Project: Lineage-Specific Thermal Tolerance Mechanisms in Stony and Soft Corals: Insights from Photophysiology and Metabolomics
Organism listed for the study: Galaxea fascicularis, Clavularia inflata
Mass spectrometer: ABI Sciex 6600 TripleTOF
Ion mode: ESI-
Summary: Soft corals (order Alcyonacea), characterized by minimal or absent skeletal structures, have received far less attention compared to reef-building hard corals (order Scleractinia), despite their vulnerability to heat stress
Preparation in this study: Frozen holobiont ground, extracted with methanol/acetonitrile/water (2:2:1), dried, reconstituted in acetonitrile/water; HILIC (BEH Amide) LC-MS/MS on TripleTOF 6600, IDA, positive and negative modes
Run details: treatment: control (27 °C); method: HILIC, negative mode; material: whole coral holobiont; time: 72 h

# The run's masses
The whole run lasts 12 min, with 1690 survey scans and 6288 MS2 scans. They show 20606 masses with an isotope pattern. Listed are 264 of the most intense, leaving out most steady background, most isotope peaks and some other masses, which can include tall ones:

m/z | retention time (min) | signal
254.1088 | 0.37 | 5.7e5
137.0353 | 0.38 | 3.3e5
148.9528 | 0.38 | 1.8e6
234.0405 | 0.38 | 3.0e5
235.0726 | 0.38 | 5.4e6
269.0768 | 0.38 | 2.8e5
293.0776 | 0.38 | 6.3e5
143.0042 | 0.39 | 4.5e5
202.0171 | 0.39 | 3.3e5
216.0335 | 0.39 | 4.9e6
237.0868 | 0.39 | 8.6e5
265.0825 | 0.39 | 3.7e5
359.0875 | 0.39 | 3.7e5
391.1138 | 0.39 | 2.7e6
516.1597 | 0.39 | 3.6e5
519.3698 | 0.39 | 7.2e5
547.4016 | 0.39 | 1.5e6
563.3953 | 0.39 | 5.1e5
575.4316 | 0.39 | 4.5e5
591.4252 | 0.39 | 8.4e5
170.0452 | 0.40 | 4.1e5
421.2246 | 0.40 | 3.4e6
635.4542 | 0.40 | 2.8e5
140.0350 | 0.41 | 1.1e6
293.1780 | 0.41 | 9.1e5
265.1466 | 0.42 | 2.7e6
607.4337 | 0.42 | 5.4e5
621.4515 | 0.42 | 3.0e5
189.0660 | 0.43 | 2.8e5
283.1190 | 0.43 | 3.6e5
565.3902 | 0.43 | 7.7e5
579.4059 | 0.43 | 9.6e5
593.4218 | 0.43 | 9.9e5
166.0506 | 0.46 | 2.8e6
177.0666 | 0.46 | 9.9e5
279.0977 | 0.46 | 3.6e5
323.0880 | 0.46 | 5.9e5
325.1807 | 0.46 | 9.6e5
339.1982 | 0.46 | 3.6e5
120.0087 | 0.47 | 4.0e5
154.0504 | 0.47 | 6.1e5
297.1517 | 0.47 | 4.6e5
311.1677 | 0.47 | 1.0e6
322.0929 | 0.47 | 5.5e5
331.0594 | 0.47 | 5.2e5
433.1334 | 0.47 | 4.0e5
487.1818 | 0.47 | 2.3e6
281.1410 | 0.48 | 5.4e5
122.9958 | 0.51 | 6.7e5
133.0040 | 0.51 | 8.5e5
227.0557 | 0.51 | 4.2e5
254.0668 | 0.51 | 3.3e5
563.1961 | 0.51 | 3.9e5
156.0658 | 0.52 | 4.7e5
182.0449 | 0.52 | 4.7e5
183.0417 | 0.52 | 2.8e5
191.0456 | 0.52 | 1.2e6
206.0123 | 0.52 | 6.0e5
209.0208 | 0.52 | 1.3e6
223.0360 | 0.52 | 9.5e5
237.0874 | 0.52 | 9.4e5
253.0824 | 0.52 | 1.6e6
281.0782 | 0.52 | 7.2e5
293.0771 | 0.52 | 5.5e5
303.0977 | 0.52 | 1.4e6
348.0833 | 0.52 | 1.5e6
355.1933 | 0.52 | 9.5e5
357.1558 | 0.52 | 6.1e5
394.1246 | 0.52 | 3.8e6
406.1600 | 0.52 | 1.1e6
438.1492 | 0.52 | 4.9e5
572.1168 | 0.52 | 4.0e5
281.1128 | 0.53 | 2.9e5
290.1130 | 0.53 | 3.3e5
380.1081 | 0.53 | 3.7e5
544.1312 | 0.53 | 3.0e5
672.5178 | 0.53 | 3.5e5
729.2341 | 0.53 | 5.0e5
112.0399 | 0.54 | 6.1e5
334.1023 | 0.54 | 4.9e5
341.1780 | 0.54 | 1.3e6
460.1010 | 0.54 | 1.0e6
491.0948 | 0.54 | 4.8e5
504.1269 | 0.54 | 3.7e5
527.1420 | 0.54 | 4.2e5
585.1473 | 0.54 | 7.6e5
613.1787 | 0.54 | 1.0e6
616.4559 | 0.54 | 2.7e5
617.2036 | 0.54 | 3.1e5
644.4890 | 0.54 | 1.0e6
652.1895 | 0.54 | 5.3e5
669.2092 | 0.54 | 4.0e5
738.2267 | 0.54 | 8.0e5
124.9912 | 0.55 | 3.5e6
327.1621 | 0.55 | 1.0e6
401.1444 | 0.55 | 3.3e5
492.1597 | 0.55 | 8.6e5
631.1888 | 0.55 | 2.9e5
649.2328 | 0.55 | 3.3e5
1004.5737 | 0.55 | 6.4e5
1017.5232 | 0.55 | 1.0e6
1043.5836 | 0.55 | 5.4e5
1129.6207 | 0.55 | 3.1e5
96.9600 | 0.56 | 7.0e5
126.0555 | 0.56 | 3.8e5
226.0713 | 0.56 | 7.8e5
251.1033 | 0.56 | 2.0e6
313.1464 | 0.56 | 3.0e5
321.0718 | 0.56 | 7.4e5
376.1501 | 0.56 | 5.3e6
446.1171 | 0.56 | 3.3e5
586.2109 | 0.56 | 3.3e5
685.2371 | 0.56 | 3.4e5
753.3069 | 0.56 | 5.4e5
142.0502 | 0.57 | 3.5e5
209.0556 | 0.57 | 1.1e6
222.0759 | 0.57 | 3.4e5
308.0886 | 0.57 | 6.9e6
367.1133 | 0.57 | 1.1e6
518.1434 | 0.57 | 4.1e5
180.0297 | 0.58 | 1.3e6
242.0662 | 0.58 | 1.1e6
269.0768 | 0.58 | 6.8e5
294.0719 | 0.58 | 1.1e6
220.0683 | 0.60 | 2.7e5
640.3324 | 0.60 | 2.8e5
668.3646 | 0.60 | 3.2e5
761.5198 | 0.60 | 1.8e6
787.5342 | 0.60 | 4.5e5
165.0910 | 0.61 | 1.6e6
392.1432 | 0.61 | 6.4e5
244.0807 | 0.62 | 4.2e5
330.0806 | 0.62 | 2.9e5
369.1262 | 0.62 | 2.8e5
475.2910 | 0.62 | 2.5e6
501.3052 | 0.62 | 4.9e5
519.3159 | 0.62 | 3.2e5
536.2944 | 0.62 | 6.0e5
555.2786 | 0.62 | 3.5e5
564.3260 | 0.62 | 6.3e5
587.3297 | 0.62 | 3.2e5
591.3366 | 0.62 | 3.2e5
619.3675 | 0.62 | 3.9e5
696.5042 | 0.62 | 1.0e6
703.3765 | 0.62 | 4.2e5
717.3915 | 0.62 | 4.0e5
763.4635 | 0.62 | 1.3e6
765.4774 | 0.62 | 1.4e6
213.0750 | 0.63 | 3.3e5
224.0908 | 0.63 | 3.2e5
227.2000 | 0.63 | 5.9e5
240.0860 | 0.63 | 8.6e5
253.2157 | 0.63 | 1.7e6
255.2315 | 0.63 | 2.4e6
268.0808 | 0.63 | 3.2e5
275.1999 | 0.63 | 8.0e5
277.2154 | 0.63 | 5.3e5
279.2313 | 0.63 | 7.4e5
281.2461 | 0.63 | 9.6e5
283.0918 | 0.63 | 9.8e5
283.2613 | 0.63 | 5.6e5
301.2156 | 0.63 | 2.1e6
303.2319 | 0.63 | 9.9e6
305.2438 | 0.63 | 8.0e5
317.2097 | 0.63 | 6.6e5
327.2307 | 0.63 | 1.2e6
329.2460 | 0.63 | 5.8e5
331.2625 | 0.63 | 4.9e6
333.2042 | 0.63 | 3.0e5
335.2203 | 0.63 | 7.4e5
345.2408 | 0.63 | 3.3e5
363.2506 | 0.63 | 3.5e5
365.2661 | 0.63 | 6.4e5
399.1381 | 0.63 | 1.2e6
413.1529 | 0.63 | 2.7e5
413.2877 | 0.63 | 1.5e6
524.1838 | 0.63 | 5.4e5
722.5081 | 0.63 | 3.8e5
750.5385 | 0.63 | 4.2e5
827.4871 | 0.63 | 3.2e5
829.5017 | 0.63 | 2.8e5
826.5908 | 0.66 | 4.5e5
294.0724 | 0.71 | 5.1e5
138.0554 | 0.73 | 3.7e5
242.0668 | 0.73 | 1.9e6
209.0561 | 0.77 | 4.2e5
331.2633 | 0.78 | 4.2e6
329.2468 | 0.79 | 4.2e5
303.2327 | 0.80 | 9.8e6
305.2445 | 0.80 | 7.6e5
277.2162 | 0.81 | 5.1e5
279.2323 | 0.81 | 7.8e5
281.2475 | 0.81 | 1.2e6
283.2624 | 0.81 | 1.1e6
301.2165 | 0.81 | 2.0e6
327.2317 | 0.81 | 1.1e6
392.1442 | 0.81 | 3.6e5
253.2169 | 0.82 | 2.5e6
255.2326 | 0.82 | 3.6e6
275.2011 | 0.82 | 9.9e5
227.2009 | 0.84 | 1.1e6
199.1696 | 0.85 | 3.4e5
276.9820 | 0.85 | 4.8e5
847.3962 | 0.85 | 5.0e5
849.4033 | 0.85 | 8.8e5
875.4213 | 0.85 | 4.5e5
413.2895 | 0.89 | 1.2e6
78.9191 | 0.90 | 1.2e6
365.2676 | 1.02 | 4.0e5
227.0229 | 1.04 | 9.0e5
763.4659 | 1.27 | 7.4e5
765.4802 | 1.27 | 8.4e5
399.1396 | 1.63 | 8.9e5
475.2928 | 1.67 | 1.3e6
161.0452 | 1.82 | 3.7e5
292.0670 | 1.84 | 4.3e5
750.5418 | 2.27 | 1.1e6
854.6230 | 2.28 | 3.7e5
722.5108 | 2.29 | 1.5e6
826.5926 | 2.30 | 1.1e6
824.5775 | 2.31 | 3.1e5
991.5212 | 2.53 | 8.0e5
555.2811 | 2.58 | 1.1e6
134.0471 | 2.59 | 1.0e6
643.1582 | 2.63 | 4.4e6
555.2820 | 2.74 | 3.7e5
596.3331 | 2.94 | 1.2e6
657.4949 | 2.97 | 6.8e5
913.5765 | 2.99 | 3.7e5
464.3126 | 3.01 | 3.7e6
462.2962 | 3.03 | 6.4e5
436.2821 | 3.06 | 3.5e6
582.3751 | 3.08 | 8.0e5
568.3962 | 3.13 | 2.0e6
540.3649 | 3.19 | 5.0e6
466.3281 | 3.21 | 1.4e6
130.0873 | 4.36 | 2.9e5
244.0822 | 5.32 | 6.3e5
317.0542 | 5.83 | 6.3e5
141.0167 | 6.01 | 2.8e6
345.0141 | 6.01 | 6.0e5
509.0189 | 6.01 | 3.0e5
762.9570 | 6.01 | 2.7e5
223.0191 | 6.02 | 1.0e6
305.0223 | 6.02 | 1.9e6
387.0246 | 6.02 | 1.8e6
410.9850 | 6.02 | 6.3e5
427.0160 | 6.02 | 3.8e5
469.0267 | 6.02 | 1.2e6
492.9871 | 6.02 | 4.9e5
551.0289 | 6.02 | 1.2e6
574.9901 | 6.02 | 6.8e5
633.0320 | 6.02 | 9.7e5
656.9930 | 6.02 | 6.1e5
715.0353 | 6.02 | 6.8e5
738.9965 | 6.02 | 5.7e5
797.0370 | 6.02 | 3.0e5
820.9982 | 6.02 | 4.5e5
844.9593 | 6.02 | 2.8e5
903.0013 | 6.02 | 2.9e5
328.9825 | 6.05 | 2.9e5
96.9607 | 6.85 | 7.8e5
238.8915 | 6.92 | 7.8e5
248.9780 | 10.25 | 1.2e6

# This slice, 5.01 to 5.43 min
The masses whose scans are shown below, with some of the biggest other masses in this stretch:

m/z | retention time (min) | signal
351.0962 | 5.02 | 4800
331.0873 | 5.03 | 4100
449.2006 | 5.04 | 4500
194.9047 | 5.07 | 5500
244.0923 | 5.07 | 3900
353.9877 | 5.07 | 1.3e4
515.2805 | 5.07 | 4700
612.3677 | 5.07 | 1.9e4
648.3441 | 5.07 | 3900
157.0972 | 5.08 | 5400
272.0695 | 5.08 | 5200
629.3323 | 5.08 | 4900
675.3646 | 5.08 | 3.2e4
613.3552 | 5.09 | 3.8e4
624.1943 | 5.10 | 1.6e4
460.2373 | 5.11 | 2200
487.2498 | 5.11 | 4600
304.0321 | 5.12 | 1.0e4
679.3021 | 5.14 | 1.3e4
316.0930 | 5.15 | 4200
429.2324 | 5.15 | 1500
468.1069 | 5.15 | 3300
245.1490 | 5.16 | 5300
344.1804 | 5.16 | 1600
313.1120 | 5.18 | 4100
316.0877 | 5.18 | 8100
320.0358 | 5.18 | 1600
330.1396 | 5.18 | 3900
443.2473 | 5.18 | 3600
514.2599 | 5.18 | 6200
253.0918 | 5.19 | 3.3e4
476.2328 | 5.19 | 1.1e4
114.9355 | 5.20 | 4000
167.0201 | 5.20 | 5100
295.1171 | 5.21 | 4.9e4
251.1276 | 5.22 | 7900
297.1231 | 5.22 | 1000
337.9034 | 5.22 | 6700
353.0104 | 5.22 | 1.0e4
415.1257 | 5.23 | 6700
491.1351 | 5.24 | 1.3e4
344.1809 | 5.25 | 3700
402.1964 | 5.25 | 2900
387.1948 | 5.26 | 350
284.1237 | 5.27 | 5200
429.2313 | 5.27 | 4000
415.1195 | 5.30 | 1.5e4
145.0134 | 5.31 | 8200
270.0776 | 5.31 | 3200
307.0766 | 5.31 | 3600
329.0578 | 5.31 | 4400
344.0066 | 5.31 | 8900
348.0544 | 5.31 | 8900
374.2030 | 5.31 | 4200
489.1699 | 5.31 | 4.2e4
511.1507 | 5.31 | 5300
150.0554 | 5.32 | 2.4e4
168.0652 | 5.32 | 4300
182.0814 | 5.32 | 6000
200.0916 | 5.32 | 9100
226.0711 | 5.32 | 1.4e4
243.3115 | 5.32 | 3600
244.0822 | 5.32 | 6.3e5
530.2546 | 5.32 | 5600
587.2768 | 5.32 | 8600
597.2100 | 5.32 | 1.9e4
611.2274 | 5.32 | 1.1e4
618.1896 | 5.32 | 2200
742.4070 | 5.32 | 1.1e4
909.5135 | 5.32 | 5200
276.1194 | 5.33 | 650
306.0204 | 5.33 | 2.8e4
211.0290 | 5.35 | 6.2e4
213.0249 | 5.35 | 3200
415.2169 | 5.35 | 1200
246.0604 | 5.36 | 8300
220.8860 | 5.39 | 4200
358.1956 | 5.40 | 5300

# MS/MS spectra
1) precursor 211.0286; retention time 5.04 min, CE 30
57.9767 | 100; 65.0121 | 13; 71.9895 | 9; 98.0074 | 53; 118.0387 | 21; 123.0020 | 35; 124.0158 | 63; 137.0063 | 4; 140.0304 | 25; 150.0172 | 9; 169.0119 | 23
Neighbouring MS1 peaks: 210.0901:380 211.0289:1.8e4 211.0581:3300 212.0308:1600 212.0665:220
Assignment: Ion C7H7N4O2S-, likely [M-H]- of C7H8N4O2S; structure open.
Annotated peaks: 57.9767 = CNS- | 71.9895 = C2H2NS- | 98.0074 = C4H4NS- | 123.0020 = C5H3N2S- (C2H4N2O2 lost) | 124.0158 = C4H2N3O2- (C3H5NS lost) | 140.0304 = C5H6N3S- (C2HNO2 lost)

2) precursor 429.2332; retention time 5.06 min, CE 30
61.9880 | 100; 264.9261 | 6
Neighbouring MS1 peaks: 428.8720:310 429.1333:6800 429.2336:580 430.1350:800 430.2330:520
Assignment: Formula: undetermined. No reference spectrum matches. The spectrum may be mixed.

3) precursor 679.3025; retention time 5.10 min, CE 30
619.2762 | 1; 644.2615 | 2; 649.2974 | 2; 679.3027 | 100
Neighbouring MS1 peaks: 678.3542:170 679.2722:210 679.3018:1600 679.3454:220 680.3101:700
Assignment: Ion C40H43N2O8-, likely [M-H]- of C40H44N2O8; structure open. A better scan would help confirm this.
Ranked candidates for C40H44N2O8 [M-H]-: O=C1CCC2(O)C3Cc4cc(-c5cc6c7c(c5O)OC5C(=O)CCC8(O)C(C6)N(CC6CC6)CCC758)c(O)c5c4C2(CCN3CC2CC2)C1O5 (0.36) | other (0.64)
Annotated peaks: 619.2762 = C38H39N2O6- (C2H4O2 lost) | 644.2615 = C40H38NO7- (H2O + NH3 lost) | 649.2974 = C39H41N2O7- (CH2O lost) | 679.3027 = C40H43N2O8- (precursor)

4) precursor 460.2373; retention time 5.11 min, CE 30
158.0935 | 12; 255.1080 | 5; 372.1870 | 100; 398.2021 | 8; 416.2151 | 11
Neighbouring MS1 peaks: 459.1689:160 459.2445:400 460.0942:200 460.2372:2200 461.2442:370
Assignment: Formula candidates: C18H38NO12-, score 0.73. Under C18H38NO12-: assigned ions: 416.2151 C16H34NO11-, 398.2021 C16H32NO10-, 372.1870 C14H30NO10-, 255.1080 C9H19O8-. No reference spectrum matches.

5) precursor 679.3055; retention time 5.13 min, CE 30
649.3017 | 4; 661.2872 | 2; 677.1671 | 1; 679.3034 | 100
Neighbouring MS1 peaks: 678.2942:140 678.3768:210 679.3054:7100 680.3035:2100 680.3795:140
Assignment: Ion formula probably C40H43N2O8-. A better scan would help confirm this.

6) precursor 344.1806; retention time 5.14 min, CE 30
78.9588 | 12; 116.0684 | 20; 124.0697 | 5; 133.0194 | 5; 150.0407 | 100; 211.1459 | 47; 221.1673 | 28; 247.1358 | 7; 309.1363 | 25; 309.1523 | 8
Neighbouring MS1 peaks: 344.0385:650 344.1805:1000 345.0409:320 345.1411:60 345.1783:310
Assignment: Ion C15H26N3O6-, likely [M-H]- of C15H27N3O6; structure open. A better scan would help confirm this.
Ranked candidates for C15H27N3O6 [M-H]-: Asp-Val-Leu, CC(C)CC(NC(=O)C(NC(=O)C(N)CC(=O)O)C(C)C)C(=O)O (0.09) | Asp-Val-Ile, CCC(C)C(NC(=O)C(NC(=O)C(N)CC(=O)O)C(C)C)C(=O)O (0.06) | other (0.85)
Annotated peaks: 150.0407 = C4H8NO5- | 211.1459 = C11H19N2O2- | 221.1673 = C13H21N2O-

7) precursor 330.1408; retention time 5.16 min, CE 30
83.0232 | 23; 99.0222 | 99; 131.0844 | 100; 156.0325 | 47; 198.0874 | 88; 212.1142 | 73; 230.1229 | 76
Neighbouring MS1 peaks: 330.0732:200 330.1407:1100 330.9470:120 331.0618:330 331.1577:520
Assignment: Small ions: 83.0232 C3H3N2O-. Formula candidates: C18H18F2N3O-, score 0.89. The first would be C18H19F2N3O as [M-H]-. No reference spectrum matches.

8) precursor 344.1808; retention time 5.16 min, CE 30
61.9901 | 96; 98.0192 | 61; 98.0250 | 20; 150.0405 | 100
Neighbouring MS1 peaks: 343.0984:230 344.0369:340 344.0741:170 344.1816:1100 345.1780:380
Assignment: The ion is C15H26N3O6-. A better scan would help confirm this.
Annotated peaks: 98.0250 = C4H4NO2- | 150.0405 = C4H8NO5-

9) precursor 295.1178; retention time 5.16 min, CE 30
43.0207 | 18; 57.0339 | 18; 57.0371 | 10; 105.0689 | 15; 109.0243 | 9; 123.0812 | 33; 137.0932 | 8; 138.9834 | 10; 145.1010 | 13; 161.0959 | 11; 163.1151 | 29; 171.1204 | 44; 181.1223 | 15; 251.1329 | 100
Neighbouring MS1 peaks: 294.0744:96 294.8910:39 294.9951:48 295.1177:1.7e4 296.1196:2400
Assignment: Ion formula probably C15H19O6-. A better scan would help confirm this. Much of the strong signal is not assigned to this ion.

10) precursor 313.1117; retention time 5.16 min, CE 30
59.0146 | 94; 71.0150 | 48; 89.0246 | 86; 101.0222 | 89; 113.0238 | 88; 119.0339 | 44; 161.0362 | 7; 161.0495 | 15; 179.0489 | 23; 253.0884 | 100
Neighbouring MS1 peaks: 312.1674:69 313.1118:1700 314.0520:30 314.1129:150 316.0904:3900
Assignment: Ion C11H21O10-, likely [M+CH3COO]- of C9H18O8; structure open.
Ranked candidates for C9H18O8 [M+CH3COO]-: OCC(O)COC1OC(CO)C(O)C(O)C1O (0.27) | 2-(alpha-galactosyl)glycerol, OCC(CO)OC1OC(CO)C(O)C(O)C1O (0.12) | 3-(2,3-dihydroxypropoxy)-6-(hydroxymethyl)oxane-2,4,5-triol, OCC(O)COC1C(O)OC(CO)C(O)C1O (0.07) | 6-(2,3-dihydroxypropoxymethyl)oxane-2,3,4,5-tetrol, OCC(O)COCC1OC(O)C(O)C(O)C1O (0.04) | CC(O)(CO)OC1OC(CO)C(O)C(O)C1O (0.03) | other (0.47)
Annotated peaks: 59.0146 = C2H3O2- | 71.0150 = C3H3O2- | 89.0246 = C3H5O3- | 113.0238 = C5H5O3- | 119.0339 = C4H7O4-

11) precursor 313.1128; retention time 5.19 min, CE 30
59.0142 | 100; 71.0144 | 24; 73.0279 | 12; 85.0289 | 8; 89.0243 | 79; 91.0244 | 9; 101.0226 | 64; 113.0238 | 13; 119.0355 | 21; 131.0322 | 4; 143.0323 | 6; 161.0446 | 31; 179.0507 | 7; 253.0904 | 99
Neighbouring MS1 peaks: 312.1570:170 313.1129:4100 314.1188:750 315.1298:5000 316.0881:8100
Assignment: Ion C11H21O10-, likely [M+CH3COO]- of C9H18O8; structure open.
Ranked candidates for C9H18O8 [M+CH3COO]-: OCC(O)COC1OC(CO)C(O)C(O)C1O (0.27) | 2-(alpha-galactosyl)glycerol, OCC(CO)OC1OC(CO)C(O)C(O)C1O (0.12) | 3-(2,3-dihydroxypropoxy)-6-(hydroxymethyl)oxane-2,4,5-triol, OCC(O)COC1C(O)OC(CO)C(O)C1O (0.07) | 6-(2,3-dihydroxypropoxymethyl)oxane-2,3,4,5-tetrol, OCC(O)COCC1OC(O)C(O)C(O)C1O (0.04) | CC(O)(CO)OC1OC(CO)C(O)C(O)C1O (0.03) | other (0.47)
Annotated peaks: 59.0142 = C2H3O2- | 71.0144 = C3H3O2- | 73.0279 = C3H5O2- | 85.0289 = C4H5O2- | 89.0243 = C3H5O3- | 101.0226 = C4H5O3- | 113.0238 = C5H5O3- | 119.0355 = C4H7O4- | 161.0446 = C6H9O5- | 253.0904 = C9H17O8- (C2H4O2 lost)

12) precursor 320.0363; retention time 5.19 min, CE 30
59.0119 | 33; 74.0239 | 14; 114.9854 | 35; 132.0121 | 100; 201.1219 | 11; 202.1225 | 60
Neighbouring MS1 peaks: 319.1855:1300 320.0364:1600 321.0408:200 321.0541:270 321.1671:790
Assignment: Small ions: 74.0239 C2H4NO2-, 59.0119 C2H3O2-. Formula: undetermined. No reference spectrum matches.

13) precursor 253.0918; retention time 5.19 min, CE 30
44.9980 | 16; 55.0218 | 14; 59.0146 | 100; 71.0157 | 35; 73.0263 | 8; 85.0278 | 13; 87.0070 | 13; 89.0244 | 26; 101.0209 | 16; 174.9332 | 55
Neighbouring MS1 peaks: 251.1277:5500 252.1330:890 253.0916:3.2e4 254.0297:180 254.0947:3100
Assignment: Appears at about the same time as scan 10, and together they fit one molecule, C9H18O8, as [M+CH3COO]- there and [M-H]- here. The ion is then C9H17O8-.
Ranked candidates: 2-(alpha-galactosyl)glycerol, OCC(CO)OC1OC(CO)C(O)C(O)C1O as [M-H]- (0.25) | OCC(O)COC1OC(CO)C(O)C(O)C1O as [M-H]- (0.16) | Eleutheroside C, CCOC1OC(CO)C(O)C(O)C1O as [M+HCOO]- (0.03) | other (0.56)
Annotated peaks: 44.9980 = CHO2- | 59.0146 = C2H3O2- | 85.0278 = C4H5O2- | 87.0070 = C3H3O3- | 89.0244 = C3H5O3-

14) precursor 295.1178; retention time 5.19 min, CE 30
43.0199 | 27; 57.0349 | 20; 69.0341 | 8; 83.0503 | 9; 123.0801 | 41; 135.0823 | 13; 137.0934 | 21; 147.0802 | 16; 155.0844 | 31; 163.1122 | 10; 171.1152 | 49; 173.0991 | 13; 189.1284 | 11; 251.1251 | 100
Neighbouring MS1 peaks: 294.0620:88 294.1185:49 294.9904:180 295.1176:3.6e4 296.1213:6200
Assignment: Ion C15H19O6-, likely [M-H]- of C15H20O6; structure open.

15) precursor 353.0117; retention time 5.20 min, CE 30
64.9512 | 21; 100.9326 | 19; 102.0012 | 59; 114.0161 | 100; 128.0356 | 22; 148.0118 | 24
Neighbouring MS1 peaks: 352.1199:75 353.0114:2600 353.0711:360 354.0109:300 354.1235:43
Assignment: Ion C10H13N2O8S2-, likely [M-H]- of C10H14N2O8S2; structure open. Likely class: Carboxylic acids and derivatives.
Annotated peaks: 64.9512 = HS2- | 102.0012 = C3H4NOS- | 128.0356 = C5H6NO3-

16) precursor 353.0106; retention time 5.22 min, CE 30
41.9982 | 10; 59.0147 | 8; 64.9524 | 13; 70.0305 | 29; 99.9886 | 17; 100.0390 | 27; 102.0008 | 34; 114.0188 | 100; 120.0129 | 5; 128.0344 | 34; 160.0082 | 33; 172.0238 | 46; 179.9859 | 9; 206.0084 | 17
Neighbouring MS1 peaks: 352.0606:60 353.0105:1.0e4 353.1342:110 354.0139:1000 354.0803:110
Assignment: Ion C10H13N2O8S2-, likely [M-H]- of C10H14N2O8S2; structure open. Likely class: Carboxylic acids and derivatives.
Annotated peaks: 41.9982 = CNO- | 59.0147 = C2H3O2- | 64.9524 = HS2- | 70.0305 = C3H4NO- | 100.0390 = C4H6NO2- | 102.0008 = C3H4NOS- | 114.0188 = C4H4NO3- | 120.0129 = C3H6NO2S- | 128.0344 = C5H6NO3-

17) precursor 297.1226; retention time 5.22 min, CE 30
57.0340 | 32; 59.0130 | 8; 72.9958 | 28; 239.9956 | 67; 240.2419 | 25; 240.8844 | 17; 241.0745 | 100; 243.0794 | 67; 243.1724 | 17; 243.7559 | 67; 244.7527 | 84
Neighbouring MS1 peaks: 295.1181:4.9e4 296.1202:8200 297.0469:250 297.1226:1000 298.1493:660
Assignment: Small ions: 59.0130 C2H3O2-, 57.0340 C3H5O-. Formula: undetermined. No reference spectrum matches.

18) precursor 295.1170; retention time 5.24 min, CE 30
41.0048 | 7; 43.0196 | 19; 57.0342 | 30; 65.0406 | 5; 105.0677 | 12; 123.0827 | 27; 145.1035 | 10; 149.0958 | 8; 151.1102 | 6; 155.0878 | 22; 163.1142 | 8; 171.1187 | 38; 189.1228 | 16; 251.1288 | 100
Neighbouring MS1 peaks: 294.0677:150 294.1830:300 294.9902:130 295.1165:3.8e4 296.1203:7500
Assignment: Ion C15H19O6-, likely [M-H]- of C15H20O6; structure open.
Ranked candidates for C15H20O6 [M-H]-: CC(C=CC1(O)C2(C)CC(O)CC1(C)C(=O)O2)=CC(=O)O (0.16) | other (0.84)
Annotated peaks: 41.0048 = C2HO- | 43.0196 = C2H3O- | 57.0342 = C3H5O- | 65.0406 = C5H5- | 123.0827 = C8H11O- | 145.1035 = C11H13- | 149.0958 = C10H13O- | 155.0878 = C12H11- | 163.1142 = C11H15O- | 171.1187 = C13H15- | 251.1288 = C14H19O4- (CO2 lost)

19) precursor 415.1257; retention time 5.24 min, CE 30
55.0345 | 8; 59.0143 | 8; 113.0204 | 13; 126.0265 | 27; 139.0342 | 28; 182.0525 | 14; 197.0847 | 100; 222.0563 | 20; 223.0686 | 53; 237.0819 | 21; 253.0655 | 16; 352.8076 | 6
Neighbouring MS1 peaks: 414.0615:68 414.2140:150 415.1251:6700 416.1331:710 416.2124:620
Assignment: Small ions: 59.0143 C2H3O2-. Formula candidates: C19H19N4O7-, score 0.16. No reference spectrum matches.

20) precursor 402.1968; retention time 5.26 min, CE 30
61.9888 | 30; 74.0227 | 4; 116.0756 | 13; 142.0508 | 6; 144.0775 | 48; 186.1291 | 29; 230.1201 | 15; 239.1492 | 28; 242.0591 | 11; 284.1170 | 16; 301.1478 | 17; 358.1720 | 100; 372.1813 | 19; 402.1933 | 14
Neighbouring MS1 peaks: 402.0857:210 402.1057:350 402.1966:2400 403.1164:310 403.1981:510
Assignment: Formula candidates: C19H32NO6S-, score 0.09. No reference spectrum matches.

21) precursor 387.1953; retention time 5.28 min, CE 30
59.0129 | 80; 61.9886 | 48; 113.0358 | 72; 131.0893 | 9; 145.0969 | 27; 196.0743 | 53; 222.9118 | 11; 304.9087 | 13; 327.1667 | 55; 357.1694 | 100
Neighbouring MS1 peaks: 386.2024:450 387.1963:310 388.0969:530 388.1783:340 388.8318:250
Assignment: Small ions: 59.0129 C2H3O2-. Formula candidates: C18H31N2O5S-, score 0.26. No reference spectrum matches.

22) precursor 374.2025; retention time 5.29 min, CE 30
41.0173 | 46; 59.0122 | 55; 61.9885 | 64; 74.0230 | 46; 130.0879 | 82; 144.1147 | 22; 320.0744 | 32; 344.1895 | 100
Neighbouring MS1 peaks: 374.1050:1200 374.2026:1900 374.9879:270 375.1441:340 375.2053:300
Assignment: Precursor loses CH2O to 344.1895. Small ions: 74.0230 C2H4NO2-, 59.0122 C2H3O2-. Formula candidates: C14H32NO10-, score 0.32. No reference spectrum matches.

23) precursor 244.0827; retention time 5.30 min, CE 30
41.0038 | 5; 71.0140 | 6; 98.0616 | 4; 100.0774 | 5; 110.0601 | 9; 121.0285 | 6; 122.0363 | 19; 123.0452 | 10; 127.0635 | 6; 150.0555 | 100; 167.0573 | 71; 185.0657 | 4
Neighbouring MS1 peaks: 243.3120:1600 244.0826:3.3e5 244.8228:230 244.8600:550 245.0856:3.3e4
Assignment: Ion C10H14NO6-, likely [M-H]- of C10H15NO6; structure open.
Ranked candidates for C10H15NO6 [M-H]-: COC1CC2C(=O)NC(CO)(C(=O)O)C2(C)O1 (0.07) | Mycosporine glycine, COC1=C(NCC(=O)O)CC(O)(CO)CC1=O (0.06) | other (0.87)
Annotated peaks: 41.0038 = C2HO- | 71.0140 = C3H3O2- | 98.0616 = C5H8NO- | 100.0774 = C5H10NO- | 110.0601 = C6H8NO- | 121.0285 = C7H5O2- | 123.0452 = C7H7O2- | 150.0555 = C8H8NO2- (C2H6O4 lost) | 167.0573 = C5H11O6- (C5H3N lost)

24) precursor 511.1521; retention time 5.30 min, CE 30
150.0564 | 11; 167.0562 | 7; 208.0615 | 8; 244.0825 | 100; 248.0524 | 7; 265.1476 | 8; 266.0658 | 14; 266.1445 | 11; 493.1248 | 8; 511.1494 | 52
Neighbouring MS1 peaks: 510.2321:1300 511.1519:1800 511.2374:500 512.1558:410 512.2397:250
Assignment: Appears at about the same time as scan 23, and together they fit one molecule, C10H15NO6, as [M-H]- there and [2M+Na-2H]- here. From this scan alone: Formula candidates: C22H27N2O12-, score 0.11; C26H27N2O7S-, score 0.08. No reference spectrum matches.

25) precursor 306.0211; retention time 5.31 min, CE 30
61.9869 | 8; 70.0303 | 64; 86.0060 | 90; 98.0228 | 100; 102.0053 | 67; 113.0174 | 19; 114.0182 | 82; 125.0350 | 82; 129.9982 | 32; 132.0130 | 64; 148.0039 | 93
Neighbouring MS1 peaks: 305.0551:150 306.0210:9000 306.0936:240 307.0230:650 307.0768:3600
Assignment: Ion formula probably C9H12N3O5S2-.
Annotated peaks: 70.0303 = C3H4NO- | 86.0060 = C3H4NS- | 98.0228 = C4H4NO2- | 113.0174 = C4H5N2S- | 114.0182 = C4H4NO3- | 125.0350 = C5H5N2O2- | 129.9982 = C4H4NO2S- | 132.0130 = C4H6NO2S-

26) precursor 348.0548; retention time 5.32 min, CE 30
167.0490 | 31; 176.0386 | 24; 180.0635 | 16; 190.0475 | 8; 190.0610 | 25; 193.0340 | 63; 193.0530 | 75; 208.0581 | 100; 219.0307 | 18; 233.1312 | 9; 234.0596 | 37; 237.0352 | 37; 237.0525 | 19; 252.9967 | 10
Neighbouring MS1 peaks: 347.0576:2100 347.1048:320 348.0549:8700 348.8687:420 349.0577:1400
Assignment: Formula candidates: C16H14NO6S-, score 0.50. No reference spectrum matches.

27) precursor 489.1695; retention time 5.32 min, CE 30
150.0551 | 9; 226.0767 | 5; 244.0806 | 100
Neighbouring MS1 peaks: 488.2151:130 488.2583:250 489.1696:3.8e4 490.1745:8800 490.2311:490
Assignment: Appears at about the same time as scan 23, and together they fit one molecule, C10H15NO6, as [M-H]- there and [2M-H]- here. From this scan alone: The ion at 244.0806 would be the monomer if this is a proton-bound dimer. Formula candidates: C20H29N2O12-, score 0.22; C24H29N2O7S-, score 0.10. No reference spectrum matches.

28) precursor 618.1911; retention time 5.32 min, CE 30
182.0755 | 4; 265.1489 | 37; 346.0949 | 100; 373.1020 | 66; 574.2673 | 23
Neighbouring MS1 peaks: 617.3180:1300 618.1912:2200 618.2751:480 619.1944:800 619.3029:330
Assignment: Formula candidates: C22H36NO19-, score 0.12. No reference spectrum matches.

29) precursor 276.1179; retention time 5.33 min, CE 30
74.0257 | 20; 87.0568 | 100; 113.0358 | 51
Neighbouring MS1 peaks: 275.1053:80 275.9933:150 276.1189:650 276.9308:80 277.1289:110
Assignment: Ion formula probably C10H18N3O6-.
Annotated peaks: 74.0257 = C2H4NO2- | 87.0568 = C3H7N2O- | 113.0358 = C4H5N2O2-

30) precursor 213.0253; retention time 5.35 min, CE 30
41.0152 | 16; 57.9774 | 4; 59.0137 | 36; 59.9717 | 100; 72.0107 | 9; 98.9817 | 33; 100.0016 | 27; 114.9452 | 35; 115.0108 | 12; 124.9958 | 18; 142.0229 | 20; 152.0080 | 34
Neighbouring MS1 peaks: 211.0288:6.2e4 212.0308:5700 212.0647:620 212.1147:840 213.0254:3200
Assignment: Ion formula probably C7H7N4O2S-. What was isolated is the M+2 isotope of that ion.

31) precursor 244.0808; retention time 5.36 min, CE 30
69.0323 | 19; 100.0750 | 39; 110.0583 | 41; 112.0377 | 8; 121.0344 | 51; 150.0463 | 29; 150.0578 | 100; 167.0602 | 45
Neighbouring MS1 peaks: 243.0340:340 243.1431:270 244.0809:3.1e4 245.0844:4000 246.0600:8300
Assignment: The ion is C10H14NO6-. A better scan would help confirm this. Much of the strong signal is not assigned to this ion.

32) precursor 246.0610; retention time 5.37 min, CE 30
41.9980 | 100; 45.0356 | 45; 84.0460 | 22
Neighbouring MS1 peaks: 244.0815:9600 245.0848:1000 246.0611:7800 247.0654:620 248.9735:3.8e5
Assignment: Ion formula probably C9H12NO7-. A better scan would help confirm this.
Ranked candidates for C9H13NO7 [M-H]-: N(2)-Succinylglutamate, O=C(O)CCC(=O)NC(CCC(=O)O)C(=O)O (0.24) | 3-amino-4-oxohexane-1,3,5-tricarboxylic acid, CC(C(=O)O)C(=O)C(N)(CCC(=O)O)C(=O)O (0.03) | other (0.73)
Annotated peaks: 41.9980 = CNO- | 45.0356 = C2H5O- | 84.0460 = C4H6NO-

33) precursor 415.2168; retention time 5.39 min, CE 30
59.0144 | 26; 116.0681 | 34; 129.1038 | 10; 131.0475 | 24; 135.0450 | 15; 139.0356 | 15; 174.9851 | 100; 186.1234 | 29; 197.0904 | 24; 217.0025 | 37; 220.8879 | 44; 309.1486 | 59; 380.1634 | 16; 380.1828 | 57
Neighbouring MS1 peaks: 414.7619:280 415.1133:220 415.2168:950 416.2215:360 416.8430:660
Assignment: Precursor loses H2O + NH3 to 380.1828. Small ions: 59.0144 C2H3O2-. Formula: undetermined. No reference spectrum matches.

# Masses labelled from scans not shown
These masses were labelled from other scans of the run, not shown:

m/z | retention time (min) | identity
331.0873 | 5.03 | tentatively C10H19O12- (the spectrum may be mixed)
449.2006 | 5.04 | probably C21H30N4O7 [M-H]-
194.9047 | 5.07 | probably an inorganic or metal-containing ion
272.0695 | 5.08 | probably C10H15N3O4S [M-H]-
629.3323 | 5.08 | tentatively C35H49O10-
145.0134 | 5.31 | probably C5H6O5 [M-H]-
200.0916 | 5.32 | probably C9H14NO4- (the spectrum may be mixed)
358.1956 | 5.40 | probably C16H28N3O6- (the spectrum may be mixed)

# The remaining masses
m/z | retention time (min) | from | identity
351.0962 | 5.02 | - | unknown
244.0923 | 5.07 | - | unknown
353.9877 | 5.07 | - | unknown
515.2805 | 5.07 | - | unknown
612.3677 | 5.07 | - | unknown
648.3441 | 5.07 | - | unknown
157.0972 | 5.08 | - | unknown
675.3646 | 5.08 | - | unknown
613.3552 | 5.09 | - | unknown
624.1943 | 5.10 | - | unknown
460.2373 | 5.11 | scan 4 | unknown
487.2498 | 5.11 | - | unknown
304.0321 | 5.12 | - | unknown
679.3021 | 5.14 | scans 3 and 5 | probably C40H44N2O8 [M-H]-
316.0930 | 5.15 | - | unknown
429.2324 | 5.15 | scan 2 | unknown
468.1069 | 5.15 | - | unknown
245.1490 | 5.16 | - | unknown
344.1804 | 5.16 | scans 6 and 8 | probably C15H27N3O6 [M-H]-
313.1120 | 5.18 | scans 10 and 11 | probably C9H18O8 [M+CH3COO]-
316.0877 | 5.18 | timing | probably [M+NO3]- of the molecule that gives 313.1120 (C9H18O8)
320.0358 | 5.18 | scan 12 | unknown
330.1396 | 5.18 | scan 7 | unknown
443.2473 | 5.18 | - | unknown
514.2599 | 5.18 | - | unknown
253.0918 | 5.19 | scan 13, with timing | probably [M-H]- of the molecule that gives 313.1120 (C9H18O8)
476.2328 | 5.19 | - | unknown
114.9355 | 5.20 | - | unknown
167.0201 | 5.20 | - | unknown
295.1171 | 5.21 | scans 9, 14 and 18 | probably C15H20O6 [M-H]-
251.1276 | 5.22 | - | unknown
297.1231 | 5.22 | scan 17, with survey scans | probably an isotope peak of 295.1171
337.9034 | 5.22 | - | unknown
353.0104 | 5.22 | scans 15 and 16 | probably C10H14N2O8S2 [M-H]-
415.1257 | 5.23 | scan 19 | unknown
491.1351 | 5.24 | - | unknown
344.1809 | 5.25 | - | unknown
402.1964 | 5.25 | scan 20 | unknown
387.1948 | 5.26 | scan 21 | unknown
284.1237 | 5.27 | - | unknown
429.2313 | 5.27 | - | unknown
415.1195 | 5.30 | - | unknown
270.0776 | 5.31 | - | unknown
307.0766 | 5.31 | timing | probably [M+NO3]- of the molecule that gives 244.0822 (C10H15NO6)
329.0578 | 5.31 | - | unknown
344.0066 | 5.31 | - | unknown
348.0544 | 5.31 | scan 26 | unknown
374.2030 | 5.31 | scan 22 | unknown
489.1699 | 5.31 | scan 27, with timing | probably [2M-H]- of the molecule that gives 244.0822 (C10H15NO6)
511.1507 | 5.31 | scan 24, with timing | probably [2M+Na-2H]- of the molecule that gives 244.0822 (C10H15NO6)
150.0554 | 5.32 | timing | probably an in-source fragment of the molecule that gives 244.0822 (C10H15NO6)
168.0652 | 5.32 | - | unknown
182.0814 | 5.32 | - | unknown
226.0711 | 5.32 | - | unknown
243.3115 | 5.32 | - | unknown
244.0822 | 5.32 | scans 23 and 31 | probably C10H15NO6 [M-H]-
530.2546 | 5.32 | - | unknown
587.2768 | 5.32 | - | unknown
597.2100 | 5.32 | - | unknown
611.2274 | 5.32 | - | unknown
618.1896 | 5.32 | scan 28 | unknown
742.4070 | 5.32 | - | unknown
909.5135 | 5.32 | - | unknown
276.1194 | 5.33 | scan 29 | tentatively C10H18N3O6-
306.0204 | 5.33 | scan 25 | tentatively C9H12N3O5S2-
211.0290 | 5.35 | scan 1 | probably C7H8N4O2S [M-H]-
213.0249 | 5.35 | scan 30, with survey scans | probably an isotope peak of 211.0290
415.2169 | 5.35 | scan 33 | unknown
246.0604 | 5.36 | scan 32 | tentatively C9H12NO7-
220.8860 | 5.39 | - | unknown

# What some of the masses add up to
- At 5.18 min, 3 masses probably come from one molecule, C9H18O8: 313.1120 [M+CH3COO]-, 253.0918 [M-H]- and 316.0877 [M+NO3]-.
- At 5.32 min, 5 masses probably come from one molecule, C10H15NO6: 244.0822 [M-H]-, 307.0766 [M+NO3]-, 489.1699 [2M-H]-, 511.1507 [2M+Na-2H]- and 150.0554 fragment.